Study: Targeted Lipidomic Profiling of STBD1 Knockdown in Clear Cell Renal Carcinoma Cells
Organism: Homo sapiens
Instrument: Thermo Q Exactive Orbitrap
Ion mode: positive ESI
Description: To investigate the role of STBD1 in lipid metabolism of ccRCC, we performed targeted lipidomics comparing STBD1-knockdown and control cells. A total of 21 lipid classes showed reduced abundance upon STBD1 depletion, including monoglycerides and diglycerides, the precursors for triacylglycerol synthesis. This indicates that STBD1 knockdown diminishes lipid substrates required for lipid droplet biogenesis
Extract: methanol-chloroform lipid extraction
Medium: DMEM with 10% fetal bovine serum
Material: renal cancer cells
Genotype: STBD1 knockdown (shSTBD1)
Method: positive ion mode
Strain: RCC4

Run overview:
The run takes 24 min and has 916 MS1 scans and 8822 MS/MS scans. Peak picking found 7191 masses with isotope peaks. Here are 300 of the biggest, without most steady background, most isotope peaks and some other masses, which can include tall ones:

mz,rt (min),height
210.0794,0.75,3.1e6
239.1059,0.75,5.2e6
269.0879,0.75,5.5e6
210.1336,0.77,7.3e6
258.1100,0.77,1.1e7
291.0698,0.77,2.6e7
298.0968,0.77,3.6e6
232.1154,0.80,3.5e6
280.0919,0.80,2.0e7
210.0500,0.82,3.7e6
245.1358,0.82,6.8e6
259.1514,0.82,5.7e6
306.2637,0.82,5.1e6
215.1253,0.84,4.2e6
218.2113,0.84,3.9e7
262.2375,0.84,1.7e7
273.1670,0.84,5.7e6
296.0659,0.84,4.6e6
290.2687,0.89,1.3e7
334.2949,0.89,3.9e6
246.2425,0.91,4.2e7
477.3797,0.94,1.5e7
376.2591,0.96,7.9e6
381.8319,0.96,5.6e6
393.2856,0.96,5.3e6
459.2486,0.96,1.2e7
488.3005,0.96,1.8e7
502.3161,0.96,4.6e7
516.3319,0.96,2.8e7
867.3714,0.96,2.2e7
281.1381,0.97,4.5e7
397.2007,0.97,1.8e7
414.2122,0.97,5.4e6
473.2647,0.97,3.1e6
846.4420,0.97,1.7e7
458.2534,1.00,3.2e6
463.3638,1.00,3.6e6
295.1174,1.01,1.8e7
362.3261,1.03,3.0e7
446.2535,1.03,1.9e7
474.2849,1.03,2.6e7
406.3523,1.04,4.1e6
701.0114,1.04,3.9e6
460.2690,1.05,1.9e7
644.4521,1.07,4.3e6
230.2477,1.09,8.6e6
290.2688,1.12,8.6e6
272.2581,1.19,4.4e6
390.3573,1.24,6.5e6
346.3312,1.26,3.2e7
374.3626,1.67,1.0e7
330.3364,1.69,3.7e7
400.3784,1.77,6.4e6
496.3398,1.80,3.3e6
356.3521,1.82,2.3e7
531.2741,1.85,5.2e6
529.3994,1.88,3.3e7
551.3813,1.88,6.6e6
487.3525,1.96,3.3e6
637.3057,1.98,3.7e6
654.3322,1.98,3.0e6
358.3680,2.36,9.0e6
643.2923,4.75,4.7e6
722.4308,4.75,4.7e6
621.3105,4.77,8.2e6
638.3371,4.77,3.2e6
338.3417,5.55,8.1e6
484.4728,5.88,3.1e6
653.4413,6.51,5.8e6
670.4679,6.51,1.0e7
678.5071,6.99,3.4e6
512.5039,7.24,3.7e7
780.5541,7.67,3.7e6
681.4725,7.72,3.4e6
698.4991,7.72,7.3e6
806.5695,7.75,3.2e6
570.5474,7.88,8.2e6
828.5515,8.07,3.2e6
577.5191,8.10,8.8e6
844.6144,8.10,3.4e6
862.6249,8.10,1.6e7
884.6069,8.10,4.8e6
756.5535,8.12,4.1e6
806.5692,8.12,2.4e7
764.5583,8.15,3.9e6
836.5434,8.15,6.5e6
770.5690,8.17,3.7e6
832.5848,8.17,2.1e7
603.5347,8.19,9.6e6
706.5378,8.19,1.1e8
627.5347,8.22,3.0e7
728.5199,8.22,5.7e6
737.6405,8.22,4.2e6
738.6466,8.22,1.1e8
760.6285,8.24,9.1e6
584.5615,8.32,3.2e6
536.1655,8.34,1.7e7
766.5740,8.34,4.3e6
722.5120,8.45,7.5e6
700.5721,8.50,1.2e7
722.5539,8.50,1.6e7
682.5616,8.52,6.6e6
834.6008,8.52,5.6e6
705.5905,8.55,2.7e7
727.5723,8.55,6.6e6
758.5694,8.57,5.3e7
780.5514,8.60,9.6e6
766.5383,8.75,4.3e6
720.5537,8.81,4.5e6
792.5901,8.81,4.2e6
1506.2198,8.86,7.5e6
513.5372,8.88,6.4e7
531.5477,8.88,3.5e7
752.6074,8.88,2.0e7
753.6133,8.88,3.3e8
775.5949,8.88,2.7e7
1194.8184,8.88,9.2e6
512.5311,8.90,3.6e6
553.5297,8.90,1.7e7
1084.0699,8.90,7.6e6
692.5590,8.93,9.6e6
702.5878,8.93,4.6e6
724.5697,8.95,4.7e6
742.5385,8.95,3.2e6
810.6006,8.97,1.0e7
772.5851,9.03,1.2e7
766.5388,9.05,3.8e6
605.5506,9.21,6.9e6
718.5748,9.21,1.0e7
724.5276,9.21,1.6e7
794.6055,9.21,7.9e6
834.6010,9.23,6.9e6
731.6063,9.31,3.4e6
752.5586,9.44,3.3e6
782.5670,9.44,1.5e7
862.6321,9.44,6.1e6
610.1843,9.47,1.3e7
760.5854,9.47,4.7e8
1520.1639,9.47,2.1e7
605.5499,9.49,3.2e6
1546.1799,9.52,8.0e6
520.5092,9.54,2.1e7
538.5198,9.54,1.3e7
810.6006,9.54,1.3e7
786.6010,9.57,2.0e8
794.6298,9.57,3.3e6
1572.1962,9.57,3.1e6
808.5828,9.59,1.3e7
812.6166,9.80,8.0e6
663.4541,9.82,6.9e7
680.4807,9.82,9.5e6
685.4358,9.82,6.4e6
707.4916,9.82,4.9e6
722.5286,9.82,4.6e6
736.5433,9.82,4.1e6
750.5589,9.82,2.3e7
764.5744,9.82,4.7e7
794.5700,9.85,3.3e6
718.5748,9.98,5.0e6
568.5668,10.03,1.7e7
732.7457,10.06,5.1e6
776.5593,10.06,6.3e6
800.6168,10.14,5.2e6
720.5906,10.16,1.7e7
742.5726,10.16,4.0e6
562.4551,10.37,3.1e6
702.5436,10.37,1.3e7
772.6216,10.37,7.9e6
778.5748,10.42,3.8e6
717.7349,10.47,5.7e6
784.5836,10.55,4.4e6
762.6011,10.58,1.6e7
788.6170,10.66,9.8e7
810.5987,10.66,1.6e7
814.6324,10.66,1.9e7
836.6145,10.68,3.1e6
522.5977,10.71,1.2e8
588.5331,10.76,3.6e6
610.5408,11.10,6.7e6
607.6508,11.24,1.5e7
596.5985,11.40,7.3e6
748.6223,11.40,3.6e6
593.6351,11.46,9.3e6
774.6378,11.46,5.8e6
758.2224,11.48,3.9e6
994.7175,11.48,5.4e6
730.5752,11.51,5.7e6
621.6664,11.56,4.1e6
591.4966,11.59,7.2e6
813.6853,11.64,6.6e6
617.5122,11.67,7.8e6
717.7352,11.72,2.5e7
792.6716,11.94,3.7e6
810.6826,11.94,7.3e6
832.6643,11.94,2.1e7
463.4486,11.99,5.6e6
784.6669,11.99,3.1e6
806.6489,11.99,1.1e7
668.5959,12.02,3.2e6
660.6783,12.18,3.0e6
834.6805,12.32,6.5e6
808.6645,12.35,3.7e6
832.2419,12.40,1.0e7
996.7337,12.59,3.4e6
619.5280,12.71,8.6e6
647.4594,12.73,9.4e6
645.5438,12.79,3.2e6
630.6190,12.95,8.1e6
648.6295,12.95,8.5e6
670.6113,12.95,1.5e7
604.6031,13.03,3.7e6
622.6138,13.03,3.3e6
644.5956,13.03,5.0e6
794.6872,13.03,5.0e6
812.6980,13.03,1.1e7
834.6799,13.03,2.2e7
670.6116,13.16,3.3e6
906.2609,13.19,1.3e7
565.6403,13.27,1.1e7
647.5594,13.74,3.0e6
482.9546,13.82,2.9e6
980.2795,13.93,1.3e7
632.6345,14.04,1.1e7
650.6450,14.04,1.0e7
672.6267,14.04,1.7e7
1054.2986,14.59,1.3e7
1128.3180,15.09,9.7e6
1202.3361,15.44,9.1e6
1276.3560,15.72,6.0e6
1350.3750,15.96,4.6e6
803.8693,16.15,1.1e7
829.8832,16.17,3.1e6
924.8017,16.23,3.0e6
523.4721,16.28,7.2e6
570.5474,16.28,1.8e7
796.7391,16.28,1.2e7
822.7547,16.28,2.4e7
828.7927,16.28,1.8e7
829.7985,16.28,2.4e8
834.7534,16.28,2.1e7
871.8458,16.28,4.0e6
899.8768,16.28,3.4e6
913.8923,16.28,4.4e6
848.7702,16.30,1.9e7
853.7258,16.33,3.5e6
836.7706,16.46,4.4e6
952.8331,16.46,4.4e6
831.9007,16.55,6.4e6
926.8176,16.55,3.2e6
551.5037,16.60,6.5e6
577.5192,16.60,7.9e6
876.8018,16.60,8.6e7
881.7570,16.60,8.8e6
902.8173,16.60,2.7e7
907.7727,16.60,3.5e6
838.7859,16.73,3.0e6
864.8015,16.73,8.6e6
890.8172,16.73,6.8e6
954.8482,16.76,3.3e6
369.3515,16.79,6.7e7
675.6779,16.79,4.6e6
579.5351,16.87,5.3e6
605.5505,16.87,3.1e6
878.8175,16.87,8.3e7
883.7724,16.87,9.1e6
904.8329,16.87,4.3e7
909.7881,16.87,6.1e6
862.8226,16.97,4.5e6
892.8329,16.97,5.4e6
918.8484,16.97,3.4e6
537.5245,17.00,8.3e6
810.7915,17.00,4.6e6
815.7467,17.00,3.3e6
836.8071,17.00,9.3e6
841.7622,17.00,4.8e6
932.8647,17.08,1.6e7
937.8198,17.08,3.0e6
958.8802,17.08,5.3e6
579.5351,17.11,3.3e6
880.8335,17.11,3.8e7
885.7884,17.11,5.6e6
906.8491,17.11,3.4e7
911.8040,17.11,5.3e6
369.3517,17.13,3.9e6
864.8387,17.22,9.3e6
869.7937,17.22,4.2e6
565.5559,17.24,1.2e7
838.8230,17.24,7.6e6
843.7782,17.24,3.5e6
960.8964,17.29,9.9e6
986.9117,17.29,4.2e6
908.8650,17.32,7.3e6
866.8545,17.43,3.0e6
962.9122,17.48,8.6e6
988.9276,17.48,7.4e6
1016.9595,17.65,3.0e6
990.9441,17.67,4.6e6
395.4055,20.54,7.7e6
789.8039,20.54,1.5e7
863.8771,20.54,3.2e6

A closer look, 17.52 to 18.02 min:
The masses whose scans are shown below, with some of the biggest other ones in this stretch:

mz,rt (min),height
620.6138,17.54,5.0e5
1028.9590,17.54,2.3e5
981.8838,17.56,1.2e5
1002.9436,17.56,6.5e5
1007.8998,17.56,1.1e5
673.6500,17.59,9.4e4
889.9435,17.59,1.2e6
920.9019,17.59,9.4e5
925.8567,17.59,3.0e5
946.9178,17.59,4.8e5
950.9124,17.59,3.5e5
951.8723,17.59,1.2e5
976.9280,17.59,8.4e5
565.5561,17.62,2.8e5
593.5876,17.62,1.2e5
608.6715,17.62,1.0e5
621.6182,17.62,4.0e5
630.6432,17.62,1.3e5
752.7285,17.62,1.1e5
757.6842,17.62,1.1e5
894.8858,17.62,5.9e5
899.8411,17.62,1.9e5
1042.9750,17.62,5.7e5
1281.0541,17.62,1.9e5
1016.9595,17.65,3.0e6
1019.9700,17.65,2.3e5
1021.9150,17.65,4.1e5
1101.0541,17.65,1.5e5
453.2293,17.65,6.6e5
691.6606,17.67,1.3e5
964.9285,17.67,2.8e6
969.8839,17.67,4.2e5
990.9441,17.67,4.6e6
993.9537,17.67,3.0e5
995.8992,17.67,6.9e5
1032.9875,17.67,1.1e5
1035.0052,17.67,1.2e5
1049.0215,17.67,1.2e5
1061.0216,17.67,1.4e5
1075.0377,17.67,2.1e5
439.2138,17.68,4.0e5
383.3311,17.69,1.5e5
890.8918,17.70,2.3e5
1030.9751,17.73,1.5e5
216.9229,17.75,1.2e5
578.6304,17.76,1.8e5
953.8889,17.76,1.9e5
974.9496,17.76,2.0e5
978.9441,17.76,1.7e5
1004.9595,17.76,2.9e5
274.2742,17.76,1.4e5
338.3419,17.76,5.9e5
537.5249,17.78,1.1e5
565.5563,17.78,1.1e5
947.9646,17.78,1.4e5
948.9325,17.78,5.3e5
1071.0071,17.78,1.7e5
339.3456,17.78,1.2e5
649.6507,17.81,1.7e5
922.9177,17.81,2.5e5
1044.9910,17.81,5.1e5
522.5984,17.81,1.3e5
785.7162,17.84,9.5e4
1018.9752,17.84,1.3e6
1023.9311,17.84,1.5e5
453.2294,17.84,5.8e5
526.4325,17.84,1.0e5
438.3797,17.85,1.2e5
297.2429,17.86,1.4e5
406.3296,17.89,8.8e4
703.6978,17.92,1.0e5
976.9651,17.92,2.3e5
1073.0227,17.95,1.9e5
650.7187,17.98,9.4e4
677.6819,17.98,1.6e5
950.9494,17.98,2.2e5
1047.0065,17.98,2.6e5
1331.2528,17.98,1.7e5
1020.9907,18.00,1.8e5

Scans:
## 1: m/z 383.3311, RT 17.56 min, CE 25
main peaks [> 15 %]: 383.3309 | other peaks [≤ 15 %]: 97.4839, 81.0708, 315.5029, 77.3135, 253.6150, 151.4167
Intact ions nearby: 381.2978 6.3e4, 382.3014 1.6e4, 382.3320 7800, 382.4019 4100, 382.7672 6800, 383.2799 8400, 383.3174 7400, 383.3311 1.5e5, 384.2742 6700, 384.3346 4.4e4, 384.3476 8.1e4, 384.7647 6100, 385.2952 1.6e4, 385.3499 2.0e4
Ion formula C27H43O+; adduct and structure open. This scan alone may not settle the call.

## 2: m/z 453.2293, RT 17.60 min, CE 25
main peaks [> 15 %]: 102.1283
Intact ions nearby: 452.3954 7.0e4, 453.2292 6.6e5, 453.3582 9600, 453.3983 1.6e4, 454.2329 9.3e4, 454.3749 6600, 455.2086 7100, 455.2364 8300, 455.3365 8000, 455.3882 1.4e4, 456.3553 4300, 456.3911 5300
Fragments with one fitting formula: 102.1283 C6H16N+. No confident formula. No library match.

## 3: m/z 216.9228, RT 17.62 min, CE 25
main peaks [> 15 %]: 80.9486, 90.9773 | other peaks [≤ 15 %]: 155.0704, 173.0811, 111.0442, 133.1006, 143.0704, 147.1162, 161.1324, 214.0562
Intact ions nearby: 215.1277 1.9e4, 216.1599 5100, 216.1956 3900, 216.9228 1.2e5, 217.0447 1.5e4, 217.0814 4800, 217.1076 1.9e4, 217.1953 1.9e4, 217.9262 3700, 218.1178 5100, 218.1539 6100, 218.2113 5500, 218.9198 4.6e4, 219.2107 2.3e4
Reads as salt cluster ion (C2H2O4ClNa4+).

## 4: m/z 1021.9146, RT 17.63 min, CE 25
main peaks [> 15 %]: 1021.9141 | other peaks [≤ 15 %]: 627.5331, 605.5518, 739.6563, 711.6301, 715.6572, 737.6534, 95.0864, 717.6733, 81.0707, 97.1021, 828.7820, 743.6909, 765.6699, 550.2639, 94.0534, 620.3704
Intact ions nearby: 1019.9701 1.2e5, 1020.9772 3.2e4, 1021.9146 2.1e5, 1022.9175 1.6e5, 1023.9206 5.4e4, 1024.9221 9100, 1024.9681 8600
Ion formula C65H122NaO6+; adduct and structure open.

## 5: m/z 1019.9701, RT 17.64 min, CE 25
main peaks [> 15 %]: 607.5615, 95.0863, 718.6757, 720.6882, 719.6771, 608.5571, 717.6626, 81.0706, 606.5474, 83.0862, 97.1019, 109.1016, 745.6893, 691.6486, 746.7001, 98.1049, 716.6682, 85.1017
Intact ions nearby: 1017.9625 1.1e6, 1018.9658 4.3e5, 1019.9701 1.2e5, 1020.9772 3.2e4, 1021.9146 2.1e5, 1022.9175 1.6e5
Ion formula C64H127N2O6+; adduct and structure open. This ion alone may not settle the call.
Annotated peaks:
81.0706 C6H9+
83.0862 C6H11+
85.1017 C6H13+
95.0863 C7H11+
97.1019 C7H13+
109.1016 C8H13+
606.5474 C38H72NO4+
718.6757 C46H88NO4+
720.6882 C46H90NO4+

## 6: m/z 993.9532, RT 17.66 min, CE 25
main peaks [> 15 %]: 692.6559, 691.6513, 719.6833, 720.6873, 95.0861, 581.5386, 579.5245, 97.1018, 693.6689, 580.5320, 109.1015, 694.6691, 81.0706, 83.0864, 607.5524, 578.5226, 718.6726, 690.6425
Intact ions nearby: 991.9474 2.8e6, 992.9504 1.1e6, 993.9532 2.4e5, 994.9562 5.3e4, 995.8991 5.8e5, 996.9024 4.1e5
Ion formula C62H125N2O6+; adduct and structure open. This ion alone may not settle the call.
Annotated peaks:
81.0706 C6H9+
83.0864 C6H11+
95.0861 C7H11+
97.1018 C7H13+
109.1015 C8H13+
580.5320 C36H70NO4+

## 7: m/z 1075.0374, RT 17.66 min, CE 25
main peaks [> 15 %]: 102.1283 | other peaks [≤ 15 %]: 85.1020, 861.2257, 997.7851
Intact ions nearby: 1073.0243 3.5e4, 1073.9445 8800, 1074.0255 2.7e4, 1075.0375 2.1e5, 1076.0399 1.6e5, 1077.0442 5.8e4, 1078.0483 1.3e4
Tentative composition C69H136NO6+.
Annotated peaks:
85.1020 C6H13+

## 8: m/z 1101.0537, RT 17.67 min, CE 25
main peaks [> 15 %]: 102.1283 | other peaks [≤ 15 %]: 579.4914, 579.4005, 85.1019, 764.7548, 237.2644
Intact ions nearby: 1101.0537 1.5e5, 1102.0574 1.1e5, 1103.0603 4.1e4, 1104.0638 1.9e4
Fragments with one fitting formula: 102.1283 C6H16N+, 85.1019 C6H13+. No confident formula. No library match.

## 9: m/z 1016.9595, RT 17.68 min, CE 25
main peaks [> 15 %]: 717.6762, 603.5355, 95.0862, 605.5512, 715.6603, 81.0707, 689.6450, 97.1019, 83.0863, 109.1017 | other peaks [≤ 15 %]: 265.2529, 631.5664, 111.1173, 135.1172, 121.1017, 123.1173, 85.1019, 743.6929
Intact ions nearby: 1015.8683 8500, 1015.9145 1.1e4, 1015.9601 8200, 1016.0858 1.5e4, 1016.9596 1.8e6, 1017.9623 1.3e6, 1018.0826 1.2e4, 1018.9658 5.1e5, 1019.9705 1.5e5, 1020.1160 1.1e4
Level 3: TG 62:2 | C65H122O6 | [M+NH4]+. Sum composition; the individual chains are not resolved.
Annotated peaks:
81.0707 C6H9+
83.0863 C6H11+
85.1019 C6H13+
95.0862 C7H11+
97.1019 C7H13+
109.1017 C8H13+
111.1173 C8H15+
121.1017 C9H13+
123.1173 C9H15+
135.1172 C10H15+
603.5355 C39H71O4+
605.5512 C39H73O4+
743.6929 C49H91O4+

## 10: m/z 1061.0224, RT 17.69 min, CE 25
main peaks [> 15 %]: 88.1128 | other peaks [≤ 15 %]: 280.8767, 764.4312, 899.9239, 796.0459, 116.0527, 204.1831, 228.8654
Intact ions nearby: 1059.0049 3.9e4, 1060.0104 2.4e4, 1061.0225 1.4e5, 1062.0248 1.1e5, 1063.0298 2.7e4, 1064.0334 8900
Tentative composition C68H134NO6+.

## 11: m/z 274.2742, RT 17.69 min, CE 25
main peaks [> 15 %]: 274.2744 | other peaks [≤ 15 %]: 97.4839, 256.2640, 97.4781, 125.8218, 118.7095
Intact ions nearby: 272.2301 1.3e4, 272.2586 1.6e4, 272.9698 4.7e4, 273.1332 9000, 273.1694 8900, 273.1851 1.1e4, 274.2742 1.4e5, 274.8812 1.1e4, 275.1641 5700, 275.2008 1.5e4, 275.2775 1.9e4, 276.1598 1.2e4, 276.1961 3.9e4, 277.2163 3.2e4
Tentative composition C16H36NO2+. This scan alone may not settle the call.

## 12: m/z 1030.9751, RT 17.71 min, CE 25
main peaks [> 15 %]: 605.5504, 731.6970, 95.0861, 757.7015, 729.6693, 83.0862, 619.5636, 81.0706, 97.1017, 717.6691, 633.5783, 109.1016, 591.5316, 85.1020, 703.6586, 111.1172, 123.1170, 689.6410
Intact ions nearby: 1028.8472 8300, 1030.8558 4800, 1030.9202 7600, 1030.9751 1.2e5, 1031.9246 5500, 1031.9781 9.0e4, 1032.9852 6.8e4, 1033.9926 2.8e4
Tentative composition C66H128NO6+.
Annotated peaks:
81.0706 C6H9+
83.0862 C6H11+
85.1020 C6H13+
95.0861 C7H11+
97.1017 C7H13+
109.1016 C8H13+
111.1172 C8H15+
123.1170 C9H15+
717.6691 C46H87NO4+•
729.6693 C47H87NO4+•
731.6970 C48H91O4+

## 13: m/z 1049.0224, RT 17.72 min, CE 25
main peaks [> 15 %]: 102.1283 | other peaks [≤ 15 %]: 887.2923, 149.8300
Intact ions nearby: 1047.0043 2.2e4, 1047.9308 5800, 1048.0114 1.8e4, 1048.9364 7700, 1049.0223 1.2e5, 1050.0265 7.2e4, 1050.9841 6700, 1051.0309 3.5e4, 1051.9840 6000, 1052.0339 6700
Tentative composition C67H134NO6+. This scan alone may not settle the call.

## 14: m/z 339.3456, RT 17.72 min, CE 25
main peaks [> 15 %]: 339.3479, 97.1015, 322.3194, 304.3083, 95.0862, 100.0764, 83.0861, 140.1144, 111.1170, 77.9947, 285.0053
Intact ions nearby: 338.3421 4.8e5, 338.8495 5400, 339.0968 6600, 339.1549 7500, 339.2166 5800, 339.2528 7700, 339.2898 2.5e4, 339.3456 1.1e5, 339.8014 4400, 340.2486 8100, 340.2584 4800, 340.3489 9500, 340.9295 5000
A weak lead: FA 22:1 amide, C22H43NO, [M+H]+. The selected precursor is its M+1 isotope peak.

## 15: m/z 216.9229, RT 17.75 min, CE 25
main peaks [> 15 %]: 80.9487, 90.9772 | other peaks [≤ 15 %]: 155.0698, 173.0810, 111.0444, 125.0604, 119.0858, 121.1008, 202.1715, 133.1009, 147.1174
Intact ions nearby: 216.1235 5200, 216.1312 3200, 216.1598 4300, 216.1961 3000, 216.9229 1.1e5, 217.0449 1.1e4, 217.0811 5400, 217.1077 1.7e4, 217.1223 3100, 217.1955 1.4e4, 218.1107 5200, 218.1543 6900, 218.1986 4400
Reads as salt cluster ion (C2H2O4ClNa4+).

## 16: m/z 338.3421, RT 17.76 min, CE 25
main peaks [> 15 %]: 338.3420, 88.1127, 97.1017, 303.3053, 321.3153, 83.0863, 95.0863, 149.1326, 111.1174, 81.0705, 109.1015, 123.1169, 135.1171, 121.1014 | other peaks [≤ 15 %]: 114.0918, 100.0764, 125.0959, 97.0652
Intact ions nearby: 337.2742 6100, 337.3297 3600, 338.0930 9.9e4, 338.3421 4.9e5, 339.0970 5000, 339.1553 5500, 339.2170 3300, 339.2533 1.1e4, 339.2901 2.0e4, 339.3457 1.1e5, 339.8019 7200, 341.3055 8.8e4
Ion C22H44NO+, likely [M+H]+ of C22H43NO; structure open. Likely class: Fatty Acyls.
Annotated peaks:
81.0705 C6H9+
83.0863 C6H11+
88.1127 C5H14N+
95.0863 C7H11+
97.0652 C6H9O+
97.1017 C7H13+
100.0764 C5H10NO+
109.1015 C8H13+
111.1174 C8H15+
114.0918 C6H12NO+
121.1014 C9H13+
123.1169 C9H15+
125.0959 C8H13O+
135.1171 C10H15+
149.1326 C11H17+
303.3053 C22H39+
338.3420 precursor

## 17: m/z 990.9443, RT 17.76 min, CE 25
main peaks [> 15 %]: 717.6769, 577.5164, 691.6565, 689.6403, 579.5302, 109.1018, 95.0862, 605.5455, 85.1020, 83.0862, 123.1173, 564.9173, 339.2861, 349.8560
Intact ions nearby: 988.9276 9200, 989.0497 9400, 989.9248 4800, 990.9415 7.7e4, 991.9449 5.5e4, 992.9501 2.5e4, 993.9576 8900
Ion formula C63H124NO6+; adduct and structure open. This scan alone may not settle the call.

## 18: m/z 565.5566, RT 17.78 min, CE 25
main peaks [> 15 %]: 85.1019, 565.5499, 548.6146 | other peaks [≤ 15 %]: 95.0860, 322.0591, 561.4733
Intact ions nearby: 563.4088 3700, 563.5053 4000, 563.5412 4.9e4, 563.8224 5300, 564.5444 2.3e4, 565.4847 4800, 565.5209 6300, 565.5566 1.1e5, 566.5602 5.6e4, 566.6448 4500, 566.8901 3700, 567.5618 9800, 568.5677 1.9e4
Tentative composition C37H73O3+. This scan alone may not settle the call.
Annotated peaks:
85.1019 C6H13+
95.0860 C7H11+

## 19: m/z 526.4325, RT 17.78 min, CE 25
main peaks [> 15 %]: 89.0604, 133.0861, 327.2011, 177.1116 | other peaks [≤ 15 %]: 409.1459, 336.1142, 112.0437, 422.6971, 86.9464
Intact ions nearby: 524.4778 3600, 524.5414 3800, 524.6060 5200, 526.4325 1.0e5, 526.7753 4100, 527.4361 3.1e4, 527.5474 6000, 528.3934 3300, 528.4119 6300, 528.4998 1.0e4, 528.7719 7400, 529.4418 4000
Ion C27H60NO8+, likely [M+NH4]+ of C27H56O8; structure open. Likely class: Organooxygen compounds. This scan alone may not settle the call.
Chance of each structure for C27H56O8 [M+NH4]+:
CCCCCCCCCCCCCOCCOCCOCCOCCOCCOCCOCCO (0.27)
CC(C)CCCCCCCCCCOCCOCCOCCOCCOCCOCCOCCO (0.06)
CCCCCCCCCCCC(C)OCCOCCOCCOCCOCCOCCOCCO (in silico) (0.04)
other (0.63)

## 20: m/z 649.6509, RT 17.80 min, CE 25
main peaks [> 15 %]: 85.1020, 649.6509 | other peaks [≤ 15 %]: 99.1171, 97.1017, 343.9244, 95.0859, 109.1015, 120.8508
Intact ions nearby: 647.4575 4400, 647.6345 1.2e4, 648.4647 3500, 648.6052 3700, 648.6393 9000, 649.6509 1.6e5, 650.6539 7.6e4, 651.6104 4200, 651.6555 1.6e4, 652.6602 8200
Ranked ion formulas (unconfirmed): C43H85O3+ 0.80. If right, neutral C43H84O3, [M+H]+. If C43H85O3+: assigned ions: 109.1015 C8H13+, 99.1171 C7H15+, 97.1017 C7H13+, 95.0859 C7H11+, 85.1020 C6H13+. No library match.

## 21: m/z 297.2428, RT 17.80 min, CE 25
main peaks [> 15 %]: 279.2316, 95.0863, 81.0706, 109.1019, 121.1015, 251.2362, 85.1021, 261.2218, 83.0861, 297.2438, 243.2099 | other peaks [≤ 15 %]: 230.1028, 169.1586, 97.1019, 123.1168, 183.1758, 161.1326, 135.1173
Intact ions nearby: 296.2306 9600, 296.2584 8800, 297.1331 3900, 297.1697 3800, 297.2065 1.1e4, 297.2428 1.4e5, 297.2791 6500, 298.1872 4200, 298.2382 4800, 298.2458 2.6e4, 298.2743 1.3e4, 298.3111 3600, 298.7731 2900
Ion formula C18H33O3+; adduct and structure open.
Annotated peaks:
81.0706 C6H9+
83.0861 C6H11+
85.1021 C6H13+
95.0863 C7H11+
97.1019 C7H13+
109.1019 C8H13+
121.1015 C9H13+
123.1168 C9H15+
135.1173 C10H15+
161.1326 C12H17+
183.1758 C12H23O+
261.2218 C18H29O+
297.2438 precursor

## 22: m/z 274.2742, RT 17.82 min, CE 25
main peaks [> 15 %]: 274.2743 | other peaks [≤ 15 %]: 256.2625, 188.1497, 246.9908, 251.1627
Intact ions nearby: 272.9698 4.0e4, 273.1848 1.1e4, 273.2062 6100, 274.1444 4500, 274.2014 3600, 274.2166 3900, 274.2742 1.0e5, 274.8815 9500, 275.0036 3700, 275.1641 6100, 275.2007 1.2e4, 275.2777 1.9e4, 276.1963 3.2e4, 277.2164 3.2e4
Tentative composition C16H36NO2+.

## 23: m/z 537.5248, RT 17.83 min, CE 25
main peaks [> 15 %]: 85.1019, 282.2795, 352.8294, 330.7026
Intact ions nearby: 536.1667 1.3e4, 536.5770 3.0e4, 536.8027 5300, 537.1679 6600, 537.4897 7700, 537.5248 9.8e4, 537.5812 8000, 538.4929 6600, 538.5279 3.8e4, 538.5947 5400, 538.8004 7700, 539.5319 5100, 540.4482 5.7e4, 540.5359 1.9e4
Tentative composition C35H69O3+. This scan alone may not settle the call.

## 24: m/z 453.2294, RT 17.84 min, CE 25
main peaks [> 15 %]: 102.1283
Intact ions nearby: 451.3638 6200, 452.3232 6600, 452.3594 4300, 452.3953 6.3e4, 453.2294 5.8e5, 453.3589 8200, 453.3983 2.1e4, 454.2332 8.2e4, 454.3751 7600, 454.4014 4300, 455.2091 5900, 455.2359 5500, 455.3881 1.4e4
Fragments with one fitting formula: 102.1283 C6H16N+. No confident formula. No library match.

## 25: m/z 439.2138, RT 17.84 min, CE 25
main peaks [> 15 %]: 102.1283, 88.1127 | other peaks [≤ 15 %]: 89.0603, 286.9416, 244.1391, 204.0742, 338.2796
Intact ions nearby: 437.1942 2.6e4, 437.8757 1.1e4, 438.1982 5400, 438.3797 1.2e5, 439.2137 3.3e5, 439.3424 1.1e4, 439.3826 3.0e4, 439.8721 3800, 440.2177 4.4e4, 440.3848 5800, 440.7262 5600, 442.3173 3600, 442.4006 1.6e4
Fragments with one fitting formula: 102.1283 C6H16N+, 88.1127 C5H14N+. No confident formula. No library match.

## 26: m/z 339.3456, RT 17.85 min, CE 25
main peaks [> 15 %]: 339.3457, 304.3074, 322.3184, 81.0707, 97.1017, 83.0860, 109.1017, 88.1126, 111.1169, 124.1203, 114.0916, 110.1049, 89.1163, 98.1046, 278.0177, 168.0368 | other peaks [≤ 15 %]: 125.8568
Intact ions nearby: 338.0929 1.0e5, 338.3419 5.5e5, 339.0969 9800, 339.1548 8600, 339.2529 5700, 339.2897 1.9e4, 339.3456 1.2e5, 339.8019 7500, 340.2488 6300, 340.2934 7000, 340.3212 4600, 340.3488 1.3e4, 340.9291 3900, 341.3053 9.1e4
Ion formula C22H44NO+; adduct and structure open. The selected precursor is its M+1 isotope peak.

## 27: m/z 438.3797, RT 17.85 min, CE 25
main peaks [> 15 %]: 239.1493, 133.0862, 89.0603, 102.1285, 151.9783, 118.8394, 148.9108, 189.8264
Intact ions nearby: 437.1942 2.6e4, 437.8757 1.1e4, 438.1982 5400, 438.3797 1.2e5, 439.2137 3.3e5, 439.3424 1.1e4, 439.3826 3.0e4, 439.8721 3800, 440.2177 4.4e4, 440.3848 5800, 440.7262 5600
Tentative composition C23H52NO6+. Likely class: Organooxygen compounds.
Annotated peaks:
239.1493 C10H23O6+

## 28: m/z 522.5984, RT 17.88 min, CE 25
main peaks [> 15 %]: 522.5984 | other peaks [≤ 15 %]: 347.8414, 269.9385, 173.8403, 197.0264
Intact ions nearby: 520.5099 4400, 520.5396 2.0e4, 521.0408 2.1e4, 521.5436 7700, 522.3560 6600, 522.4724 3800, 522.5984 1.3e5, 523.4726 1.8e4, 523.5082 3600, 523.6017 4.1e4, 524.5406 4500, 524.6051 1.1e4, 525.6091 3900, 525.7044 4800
Tentative composition C36H76N+.

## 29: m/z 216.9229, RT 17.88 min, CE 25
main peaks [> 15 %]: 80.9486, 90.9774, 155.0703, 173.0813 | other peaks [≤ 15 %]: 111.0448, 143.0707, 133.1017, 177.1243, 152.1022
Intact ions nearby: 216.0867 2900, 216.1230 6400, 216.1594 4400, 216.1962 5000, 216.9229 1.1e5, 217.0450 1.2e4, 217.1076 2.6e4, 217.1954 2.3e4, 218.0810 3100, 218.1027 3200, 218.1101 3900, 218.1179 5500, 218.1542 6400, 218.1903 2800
Reads as salt cluster ion (C2H2O4ClNa4+).

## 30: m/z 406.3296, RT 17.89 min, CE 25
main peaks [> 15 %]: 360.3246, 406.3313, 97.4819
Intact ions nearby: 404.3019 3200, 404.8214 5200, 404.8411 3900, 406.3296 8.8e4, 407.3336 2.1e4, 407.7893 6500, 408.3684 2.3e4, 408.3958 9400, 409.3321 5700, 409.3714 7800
Tentative composition C23H45NNaO3+. This scan alone may not settle the call.
Annotated peaks:
360.3246 C22H43NNaO+
406.3313 precursor

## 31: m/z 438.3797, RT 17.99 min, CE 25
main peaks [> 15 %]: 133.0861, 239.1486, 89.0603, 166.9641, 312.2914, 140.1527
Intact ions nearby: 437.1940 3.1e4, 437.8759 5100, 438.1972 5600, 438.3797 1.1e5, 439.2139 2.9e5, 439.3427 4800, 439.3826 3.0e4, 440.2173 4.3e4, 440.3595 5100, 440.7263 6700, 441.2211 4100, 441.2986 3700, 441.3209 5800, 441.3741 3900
Tentative composition C23H52NO6+. This scan alone may not settle the call.
Chance of each structure for C23H48O6 [M+NH4]+:
2-[2-[2-[2-(2-tridecoxyethoxy)ethoxy]ethoxy]ethoxy]ethanol, CCCCCCCCCCCCCOCCOCCOCCOCCOCCO (0.15)
CCCCCCCCCC(CCC)OCCOCCOCCOCCOCCO (0.03)
other (0.82)

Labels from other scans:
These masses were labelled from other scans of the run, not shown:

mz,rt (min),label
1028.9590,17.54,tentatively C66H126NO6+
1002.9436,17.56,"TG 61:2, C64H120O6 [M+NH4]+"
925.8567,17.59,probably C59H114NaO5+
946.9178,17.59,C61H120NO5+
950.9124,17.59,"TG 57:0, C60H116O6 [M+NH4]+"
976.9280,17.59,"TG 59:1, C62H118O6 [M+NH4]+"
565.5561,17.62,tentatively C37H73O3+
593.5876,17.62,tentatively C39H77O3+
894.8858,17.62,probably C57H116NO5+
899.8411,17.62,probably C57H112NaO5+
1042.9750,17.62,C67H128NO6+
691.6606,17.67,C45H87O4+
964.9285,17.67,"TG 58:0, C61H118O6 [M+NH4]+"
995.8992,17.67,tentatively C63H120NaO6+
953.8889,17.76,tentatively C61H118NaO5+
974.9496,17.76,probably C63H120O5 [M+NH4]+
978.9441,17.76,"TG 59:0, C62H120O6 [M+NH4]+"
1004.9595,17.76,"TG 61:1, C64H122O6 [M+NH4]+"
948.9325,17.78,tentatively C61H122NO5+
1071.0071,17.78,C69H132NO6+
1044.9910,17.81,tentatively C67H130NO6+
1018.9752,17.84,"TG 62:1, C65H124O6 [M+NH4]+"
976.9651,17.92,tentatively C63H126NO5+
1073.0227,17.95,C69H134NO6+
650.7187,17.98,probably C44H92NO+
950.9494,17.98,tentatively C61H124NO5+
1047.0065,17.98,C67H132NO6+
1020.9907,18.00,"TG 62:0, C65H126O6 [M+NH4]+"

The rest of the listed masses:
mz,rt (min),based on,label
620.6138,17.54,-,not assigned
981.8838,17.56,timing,probably [M+Na]+ of the molecule that gives 976.9280 (TG 59:1)
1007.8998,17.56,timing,probably [M+Na]+ of the molecule that gives 1002.9436 (TG 61:2)
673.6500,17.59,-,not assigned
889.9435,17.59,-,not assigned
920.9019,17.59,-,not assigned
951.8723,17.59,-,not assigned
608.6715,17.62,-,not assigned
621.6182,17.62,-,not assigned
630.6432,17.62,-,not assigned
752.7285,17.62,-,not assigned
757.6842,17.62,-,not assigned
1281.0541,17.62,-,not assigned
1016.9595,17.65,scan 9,"TG 62:2, C65H122O6 [M+NH4]+"
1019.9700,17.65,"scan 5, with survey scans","probably an isotope peak of 1016.9595, and not the ion that its scan alone suggests"
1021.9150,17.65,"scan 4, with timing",probably [M+Na]+ of the molecule that gives 1016.9595 (TG 62:2)
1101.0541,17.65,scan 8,not assigned
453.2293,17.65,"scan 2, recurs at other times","not assigned (perhaps background, or a peak's tail)"
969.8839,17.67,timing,probably [M+Na]+ of the molecule that gives 964.9285 (TG 58:0)
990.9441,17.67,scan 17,probably C63H124NO6+
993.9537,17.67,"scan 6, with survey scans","probably an isotope peak of 990.9441, and not the ion that its scan alone suggests"
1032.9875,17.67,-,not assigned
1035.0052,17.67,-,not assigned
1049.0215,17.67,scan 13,tentatively C67H134NO6+
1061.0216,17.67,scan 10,tentatively C68H134NO6+
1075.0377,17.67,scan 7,tentatively C69H136NO6+
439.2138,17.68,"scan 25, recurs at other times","not assigned (perhaps background, or a peak's tail)"
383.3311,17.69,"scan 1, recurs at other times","probably C27H43O+ (perhaps background, or a peak's tail)"
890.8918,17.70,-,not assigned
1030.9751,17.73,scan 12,tentatively C66H128NO6+
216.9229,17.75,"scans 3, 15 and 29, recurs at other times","probably a salt cluster ion (perhaps background, or a peak's tail)"
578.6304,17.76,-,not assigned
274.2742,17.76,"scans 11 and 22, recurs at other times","tentatively C16H36NO2+ (perhaps background, or a peak's tail)"
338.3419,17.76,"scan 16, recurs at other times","probably C22H43NO [M+H]+ (perhaps background, or a peak's tail)"
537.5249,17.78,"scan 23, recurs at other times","tentatively C35H69O3+ (perhaps background, or a peak's tail)"
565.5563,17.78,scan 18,tentatively C37H73O3+
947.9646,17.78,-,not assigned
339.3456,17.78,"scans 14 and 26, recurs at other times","perhaps an isotope peak of C22H44NO+ (perhaps background, or a peak's tail)"
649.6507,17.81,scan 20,not assigned
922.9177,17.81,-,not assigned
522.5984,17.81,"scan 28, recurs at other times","tentatively C36H76N+ (perhaps background, or a peak's tail)"
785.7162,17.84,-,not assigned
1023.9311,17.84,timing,probably [M+Na]+ of the molecule that gives 1018.9752 (TG 62:1)
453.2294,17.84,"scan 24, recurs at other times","not assigned (perhaps background, or a peak's tail)"
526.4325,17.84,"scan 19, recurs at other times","probably C27H56O8 [M+NH4]+ (perhaps background, or a peak's tail)"
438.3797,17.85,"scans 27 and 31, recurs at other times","tentatively C23H52NO6+ (perhaps background, or a peak's tail)"
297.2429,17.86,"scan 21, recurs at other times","C18H33O3+ (perhaps background, or a peak's tail)"
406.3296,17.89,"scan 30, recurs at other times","tentatively C23H45NNaO3+ (perhaps background, or a peak's tail)"
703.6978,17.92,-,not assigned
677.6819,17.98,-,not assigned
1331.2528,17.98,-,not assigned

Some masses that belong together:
- At 17.56 min, 2 masses probably come from one molecule, TG 61:2 (C64H120O6): 1002.9436 [M+NH4]+ and 1007.8998 [M+Na]+.
- At 17.59 min, 2 masses probably come from one molecule, TG 59:1 (C62H118O6): 976.9280 [M+NH4]+ and 981.8838 [M+Na]+.
- At 17.65 min, 2 masses probably come from one molecule, TG 62:2 (C65H122O6): 1016.9595 [M+NH4]+ and 1021.9150 [M+Na]+.
- At 17.67 min, 2 masses probably come from one molecule, TG 58:0 (C61H118O6): 964.9285 [M+NH4]+ and 969.8839 [M+Na]+.
- At 17.84 min, 2 masses probably come from one molecule, TG 62:1 (C65H124O6): 1018.9752 [M+NH4]+ and 1023.9311 [M+Na]+.